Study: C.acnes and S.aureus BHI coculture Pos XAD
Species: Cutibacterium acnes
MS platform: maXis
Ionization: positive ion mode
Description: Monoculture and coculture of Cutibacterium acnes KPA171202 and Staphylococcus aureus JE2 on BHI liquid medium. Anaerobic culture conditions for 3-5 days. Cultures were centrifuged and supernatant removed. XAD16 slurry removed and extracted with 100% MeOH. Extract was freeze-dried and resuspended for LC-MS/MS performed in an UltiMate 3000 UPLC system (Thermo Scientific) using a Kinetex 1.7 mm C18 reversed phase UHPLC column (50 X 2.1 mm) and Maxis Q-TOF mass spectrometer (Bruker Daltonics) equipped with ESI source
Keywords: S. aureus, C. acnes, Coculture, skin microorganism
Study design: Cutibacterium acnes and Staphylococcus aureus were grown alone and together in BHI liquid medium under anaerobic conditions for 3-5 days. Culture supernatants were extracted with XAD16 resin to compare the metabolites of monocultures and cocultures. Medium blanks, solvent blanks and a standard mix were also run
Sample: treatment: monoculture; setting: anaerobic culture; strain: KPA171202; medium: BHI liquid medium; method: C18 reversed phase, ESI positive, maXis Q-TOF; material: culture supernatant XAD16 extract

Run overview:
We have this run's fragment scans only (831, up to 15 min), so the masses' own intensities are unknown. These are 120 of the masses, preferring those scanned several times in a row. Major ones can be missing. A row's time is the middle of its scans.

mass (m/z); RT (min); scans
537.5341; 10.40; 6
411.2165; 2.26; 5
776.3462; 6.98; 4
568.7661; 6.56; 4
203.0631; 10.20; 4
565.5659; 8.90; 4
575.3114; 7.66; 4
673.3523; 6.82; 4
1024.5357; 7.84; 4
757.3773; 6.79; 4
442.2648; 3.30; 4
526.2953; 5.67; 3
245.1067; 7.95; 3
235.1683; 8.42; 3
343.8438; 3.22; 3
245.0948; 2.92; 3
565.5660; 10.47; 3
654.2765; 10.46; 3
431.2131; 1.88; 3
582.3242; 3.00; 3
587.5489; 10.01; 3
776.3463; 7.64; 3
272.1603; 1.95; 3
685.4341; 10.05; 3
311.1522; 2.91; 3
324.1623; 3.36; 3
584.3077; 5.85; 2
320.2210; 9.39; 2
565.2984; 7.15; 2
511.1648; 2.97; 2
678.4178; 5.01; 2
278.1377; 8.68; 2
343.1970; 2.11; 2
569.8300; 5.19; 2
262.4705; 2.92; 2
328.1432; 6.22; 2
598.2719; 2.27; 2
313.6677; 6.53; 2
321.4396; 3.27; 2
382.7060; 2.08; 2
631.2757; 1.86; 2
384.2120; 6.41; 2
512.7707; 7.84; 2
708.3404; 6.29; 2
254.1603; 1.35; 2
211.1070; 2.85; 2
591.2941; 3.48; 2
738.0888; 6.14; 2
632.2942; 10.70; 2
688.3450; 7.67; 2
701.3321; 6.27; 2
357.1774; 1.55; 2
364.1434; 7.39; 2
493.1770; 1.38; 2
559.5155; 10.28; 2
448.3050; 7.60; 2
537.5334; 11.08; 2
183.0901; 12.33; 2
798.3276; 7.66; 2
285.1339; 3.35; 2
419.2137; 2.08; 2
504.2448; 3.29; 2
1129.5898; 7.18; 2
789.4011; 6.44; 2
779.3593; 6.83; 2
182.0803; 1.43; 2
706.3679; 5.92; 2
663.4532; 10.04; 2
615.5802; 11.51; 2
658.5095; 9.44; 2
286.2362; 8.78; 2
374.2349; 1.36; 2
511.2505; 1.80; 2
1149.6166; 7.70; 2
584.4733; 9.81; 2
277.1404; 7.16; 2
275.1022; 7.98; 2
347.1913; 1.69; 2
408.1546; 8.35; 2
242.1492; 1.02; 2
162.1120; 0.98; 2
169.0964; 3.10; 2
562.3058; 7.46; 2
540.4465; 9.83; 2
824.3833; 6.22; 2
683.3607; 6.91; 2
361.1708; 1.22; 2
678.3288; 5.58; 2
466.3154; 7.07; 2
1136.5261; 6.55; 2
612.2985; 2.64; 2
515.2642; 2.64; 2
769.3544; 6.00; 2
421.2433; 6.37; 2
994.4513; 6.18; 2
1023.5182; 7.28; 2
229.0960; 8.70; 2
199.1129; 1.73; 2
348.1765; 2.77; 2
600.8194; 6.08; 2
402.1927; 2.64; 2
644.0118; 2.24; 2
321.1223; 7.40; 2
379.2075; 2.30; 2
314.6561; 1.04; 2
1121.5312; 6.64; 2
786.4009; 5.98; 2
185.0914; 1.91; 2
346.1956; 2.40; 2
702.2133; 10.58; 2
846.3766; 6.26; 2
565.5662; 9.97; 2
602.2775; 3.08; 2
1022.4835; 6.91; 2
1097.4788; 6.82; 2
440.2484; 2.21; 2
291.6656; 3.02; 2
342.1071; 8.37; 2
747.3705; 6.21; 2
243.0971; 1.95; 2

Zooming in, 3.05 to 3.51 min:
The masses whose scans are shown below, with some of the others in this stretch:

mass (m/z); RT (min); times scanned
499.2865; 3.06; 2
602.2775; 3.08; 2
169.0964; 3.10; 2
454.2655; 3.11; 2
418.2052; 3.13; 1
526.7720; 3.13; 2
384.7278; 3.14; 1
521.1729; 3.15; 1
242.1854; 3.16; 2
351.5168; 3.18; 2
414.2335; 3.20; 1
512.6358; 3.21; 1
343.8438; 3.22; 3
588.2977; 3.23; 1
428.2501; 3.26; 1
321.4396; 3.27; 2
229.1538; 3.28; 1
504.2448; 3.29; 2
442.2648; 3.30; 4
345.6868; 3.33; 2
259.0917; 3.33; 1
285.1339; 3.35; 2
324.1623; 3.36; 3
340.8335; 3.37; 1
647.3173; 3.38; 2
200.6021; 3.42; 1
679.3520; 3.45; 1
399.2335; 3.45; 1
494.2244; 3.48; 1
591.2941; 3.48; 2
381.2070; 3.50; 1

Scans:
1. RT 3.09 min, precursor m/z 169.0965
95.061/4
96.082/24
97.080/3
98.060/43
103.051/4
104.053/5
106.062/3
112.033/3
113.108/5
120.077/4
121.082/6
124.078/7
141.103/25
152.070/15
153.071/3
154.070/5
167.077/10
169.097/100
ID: Ion formula C8H13N2O2+; adduct and structure open. This scan alone may not settle the call.

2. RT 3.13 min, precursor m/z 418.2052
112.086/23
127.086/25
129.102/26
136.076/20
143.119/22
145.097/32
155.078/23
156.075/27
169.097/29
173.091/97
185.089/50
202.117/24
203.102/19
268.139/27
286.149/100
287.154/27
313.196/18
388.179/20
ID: Fragments with one fitting formula: 173.091 C7H13N2O3+, 129.102 C6H13N2O+, 127.086 C6H11N2O+, 112.086 C5H10N3+.

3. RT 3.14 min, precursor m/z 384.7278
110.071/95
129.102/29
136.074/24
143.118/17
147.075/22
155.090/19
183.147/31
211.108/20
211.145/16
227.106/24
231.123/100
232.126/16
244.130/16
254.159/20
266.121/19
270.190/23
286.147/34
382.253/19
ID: Fragments with one fitting formula: 147.075 C5H11N2O3+, 143.118 C7H15N2O+, 129.102 C6H13N2O+.

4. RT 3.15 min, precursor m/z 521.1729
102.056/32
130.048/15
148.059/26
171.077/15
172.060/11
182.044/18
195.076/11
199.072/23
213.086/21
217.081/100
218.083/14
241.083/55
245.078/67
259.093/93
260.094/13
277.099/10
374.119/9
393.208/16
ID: C19H29N4O13+; most likely C19H28N4O13 as [M+H]+. No structure assigned.
Possible structures for C19H28N4O13 [M+H]+ (probability):
  NC(CC(=O)O)C(=O)NC(CCC(=O)O)C(=O)NC(CCC(=O)O)C(=O)NC(CCC(=O)O)C(=O)O (in silico) 0.09
  NC(CC(=O)O)C(=O)NC(CCC(=O)O)C(=O)NC(CCC(=O)NC(CCC(=O)O)C(=O)O)C(=O)O (in silico) 0.03
  not listed 0.88
Fragment ions:
  259.093 = C13H13N3O3+•
  245.078 = C12H11N3O3+•
  241.083 = C13H11N3O2+•
  217.081 = C8H13N2O5+
  213.086 = C9H13N2O4+
  199.072 = C11H9N3O+•
  195.076 = C9H11N2O3+
  182.044 = C8H8NO4+
  172.060 = C7H10NO4+
  148.059 = C5H10NO4+

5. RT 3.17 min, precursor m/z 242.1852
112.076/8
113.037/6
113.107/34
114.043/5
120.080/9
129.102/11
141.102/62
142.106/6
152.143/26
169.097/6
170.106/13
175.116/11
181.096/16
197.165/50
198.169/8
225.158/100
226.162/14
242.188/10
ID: Losses from the precursor: NH3 to 225.158. Fragments with one fitting formula: 169.097 C8H13N2O2+, 141.102 C7H13N2O+, 129.102 C6H13N2O+, 120.080 C8H10N+, 113.107 C6H13N2+.

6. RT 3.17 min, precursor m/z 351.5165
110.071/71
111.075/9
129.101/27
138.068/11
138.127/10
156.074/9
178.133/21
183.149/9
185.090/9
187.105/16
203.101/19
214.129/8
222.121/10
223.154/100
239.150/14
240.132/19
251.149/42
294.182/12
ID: Fragments with one fitting formula: 138.127 C9H16N+, 110.071 C5H8N3+. Commonly read as 110.071 (histidine immonium), though other structures fit.

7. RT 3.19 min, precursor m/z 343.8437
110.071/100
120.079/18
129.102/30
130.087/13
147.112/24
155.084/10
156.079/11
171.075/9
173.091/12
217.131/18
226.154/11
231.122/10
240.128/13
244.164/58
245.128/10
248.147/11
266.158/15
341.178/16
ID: Fragments with one fitting formula: 129.102 C6H13N2O+.

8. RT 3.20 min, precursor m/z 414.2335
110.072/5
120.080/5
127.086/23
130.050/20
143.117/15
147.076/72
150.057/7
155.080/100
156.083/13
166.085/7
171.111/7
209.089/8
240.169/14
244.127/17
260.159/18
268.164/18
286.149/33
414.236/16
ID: [M+H]+ of C18H31N5O6; a weak lead is CC(C)CC(NC(=O)CNC(=O)C1CCCN1)C(=O)NC(CCC(N)=O)C(=O)O or something close to it. Likely class: Polypeptides.
Possible structures for C18H31N5O6 [M+H]+ (probability):
  CC(C)CC(NC(=O)CNC(=O)C1CCCN1)C(=O)NC(CCC(N)=O)C(=O)O 0.19
  CCC(C)C(NC(=O)CNC(=O)C1CCCN1)C(=O)NC(CCC(N)=O)C(=O)O (in silico) 0.05
  not listed 0.76
Fragment ions:
  414.236 = precursor
  286.149 = C11H20N5O4+
  268.164 = C13H22N3O3+
  260.159 = C11H22N3O4+
  244.127 = C10H18N3O4+
  240.169 = C12H22N3O2+
  166.085 = C9H12NO2+
  155.080 = C7H11N2O2+
  147.076 = C5H11N2O3+
  143.117 = C7H15N2O+
  127.086 = C6H11N2O+
  120.080 = C8H10N+
  110.072 = C5H8N3+

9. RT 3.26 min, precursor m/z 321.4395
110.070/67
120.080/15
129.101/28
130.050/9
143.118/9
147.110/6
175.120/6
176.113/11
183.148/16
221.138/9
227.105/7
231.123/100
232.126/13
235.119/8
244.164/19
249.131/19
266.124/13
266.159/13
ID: Fragments with one fitting formula: 120.080 C8H10N+, 110.070 C5H8N3+. Commonly read as 110.070 (histidine immonium), though other structures fit.

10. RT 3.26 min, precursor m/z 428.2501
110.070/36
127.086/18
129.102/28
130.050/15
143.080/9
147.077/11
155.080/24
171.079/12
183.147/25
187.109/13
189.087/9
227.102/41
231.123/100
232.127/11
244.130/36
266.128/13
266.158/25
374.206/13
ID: Fragments with one fitting formula: 143.080 C6H11N2O2+, 130.050 C5H8NO3+, 129.102 C6H13N2O+, 127.086 C6H11N2O+.

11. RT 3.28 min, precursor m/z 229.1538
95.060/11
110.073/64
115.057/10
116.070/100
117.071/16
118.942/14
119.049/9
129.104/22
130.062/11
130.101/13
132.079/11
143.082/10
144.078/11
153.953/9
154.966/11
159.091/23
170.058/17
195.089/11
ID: C11H21N2O3+; most likely C11H20N2O3 as [M+H]+. No structure assigned. Likely class: Carboxylic acids and derivatives.
Fragment ions:
  159.091 = C10H11N2+
  132.079 = C9H10N+
  119.049 = C8H7O+
  116.070 = C5H10NO2+
  95.060 = C5H7N2+

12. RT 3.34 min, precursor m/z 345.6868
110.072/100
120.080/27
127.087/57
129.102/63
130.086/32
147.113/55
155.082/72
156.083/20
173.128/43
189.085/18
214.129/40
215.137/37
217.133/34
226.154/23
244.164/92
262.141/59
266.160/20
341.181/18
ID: Fragments with one fitting formula: 130.086 C6H12NO2+, 129.102 C6H13N2O+, 120.080 C8H10N+. Commonly read as 120.080 (phenylalanine immonium), though other structures fit.

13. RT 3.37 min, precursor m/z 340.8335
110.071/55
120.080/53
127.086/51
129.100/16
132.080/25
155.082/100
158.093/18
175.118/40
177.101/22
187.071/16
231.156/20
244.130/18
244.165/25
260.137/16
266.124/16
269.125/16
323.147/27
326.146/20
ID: Fragments with one fitting formula: 132.080 C9H10N+, 127.086 C6H11N2O+, 120.080 C8H10N+. Commonly read as 120.080 (phenylalanine immonium), though other structures fit.

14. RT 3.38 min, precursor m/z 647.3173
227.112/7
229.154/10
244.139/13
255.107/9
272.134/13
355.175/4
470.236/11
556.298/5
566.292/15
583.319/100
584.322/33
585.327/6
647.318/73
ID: Ion formula probably C26H47N8O9S+.

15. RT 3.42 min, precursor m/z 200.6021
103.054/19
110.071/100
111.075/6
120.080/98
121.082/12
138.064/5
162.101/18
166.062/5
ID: No annotation.

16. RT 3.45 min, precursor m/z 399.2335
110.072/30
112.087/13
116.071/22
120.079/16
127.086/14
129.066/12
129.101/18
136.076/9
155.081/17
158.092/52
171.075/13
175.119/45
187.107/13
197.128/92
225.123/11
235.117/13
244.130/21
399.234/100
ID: [M+H]+ of C17H30N6O5; a weak lead is Pyroglutamylisoleucylarginine, CCC(C)C(NC(=O)C1CCC(=O)N1)C(=O)NC(CCCN=C(N)N)C(=O)O or something close to it.
Fragment ions:
  399.234 = precursor
  235.117 = C11H15N4O2+
  225.123 = C11H17N2O3+
  197.128 = C10H17N2O2+
  187.107 = C8H15N2O3+
  171.075 = C7H11N2O3+
  158.092 = C6H12N3O2+
  155.081 = C7H11N2O2+
  136.076 = C8H10NO+
  129.101 = C6H13N2O+
  129.066 = C5H9N2O2+
  127.086 = C6H11N2O+
  116.071 = C5H10NO2+

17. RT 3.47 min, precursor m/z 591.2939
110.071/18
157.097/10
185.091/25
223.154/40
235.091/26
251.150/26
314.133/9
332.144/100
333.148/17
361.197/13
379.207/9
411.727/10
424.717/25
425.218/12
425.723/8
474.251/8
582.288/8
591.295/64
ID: Fragments with one fitting formula: 157.097 C7H13N2O2+, 110.071 C5H8N3+. Commonly read as 110.071 (histidine immonium), though other structures fit.

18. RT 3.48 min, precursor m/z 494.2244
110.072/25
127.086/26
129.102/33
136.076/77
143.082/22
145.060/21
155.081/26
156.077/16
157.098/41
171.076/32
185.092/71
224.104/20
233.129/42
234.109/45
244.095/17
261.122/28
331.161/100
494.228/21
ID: [M+H]+ of C22H31N5O8; a weak lead is CC(NC(=O)CNC(=O)C(CO)NC(=O)C1CCCN1C(=O)C(N)Cc1ccc(O)cc1)C(=O)O or something close to it.
Fragment ions:
  494.228 = precursor
  261.122 = C14H17N2O3+
  244.095 = C14H14NO3+
  171.076 = C7H11N2O3+
  155.081 = C7H11N2O2+
  145.060 = C5H9N2O3+
  136.076 = C8H10NO+
  129.102 = C6H13N2O+
  127.086 = C6H11N2O+

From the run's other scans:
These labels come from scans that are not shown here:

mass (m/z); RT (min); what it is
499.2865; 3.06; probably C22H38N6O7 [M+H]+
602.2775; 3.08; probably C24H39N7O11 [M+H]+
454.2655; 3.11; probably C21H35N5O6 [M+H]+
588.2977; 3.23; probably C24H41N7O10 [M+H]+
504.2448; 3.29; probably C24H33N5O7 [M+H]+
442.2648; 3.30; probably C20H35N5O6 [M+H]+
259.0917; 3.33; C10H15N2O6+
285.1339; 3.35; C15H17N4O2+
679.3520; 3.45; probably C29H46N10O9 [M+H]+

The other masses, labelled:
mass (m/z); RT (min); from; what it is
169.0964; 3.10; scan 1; probably C8H13N2O2+
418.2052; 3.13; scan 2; unknown
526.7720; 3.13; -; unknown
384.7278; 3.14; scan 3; unknown
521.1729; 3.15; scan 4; probably C19H28N4O13 [M+H]+
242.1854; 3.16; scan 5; unknown
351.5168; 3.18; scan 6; unknown
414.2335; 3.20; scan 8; tentatively CC(C)CC(NC(=O)CNC(=O)C1CCCN1)C(=O)NC(CCC(N)=O)C(=O)O or an isomer, C18H31N5O6 [M+H]+
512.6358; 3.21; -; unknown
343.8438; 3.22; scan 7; unknown
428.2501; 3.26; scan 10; unknown
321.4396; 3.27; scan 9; unknown
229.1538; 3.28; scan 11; probably C11H20N2O3 [M+H]+
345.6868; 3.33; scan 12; unknown
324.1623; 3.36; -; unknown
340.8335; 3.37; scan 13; unknown
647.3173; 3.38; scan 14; tentatively C26H47N8O9S+
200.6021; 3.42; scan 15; unknown
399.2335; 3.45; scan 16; tentatively Pyroglutamylisoleucylarginine or an isomer, C17H30N6O5 [M+H]+
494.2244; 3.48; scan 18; tentatively CC(NC(=O)CNC(=O)C(CO)NC(=O)C1CCCN1C(=O)C(N)Cc1ccc(O)cc1)C(=O)O or an isomer, C22H31N5O8 [M+H]+
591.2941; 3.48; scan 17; unknown
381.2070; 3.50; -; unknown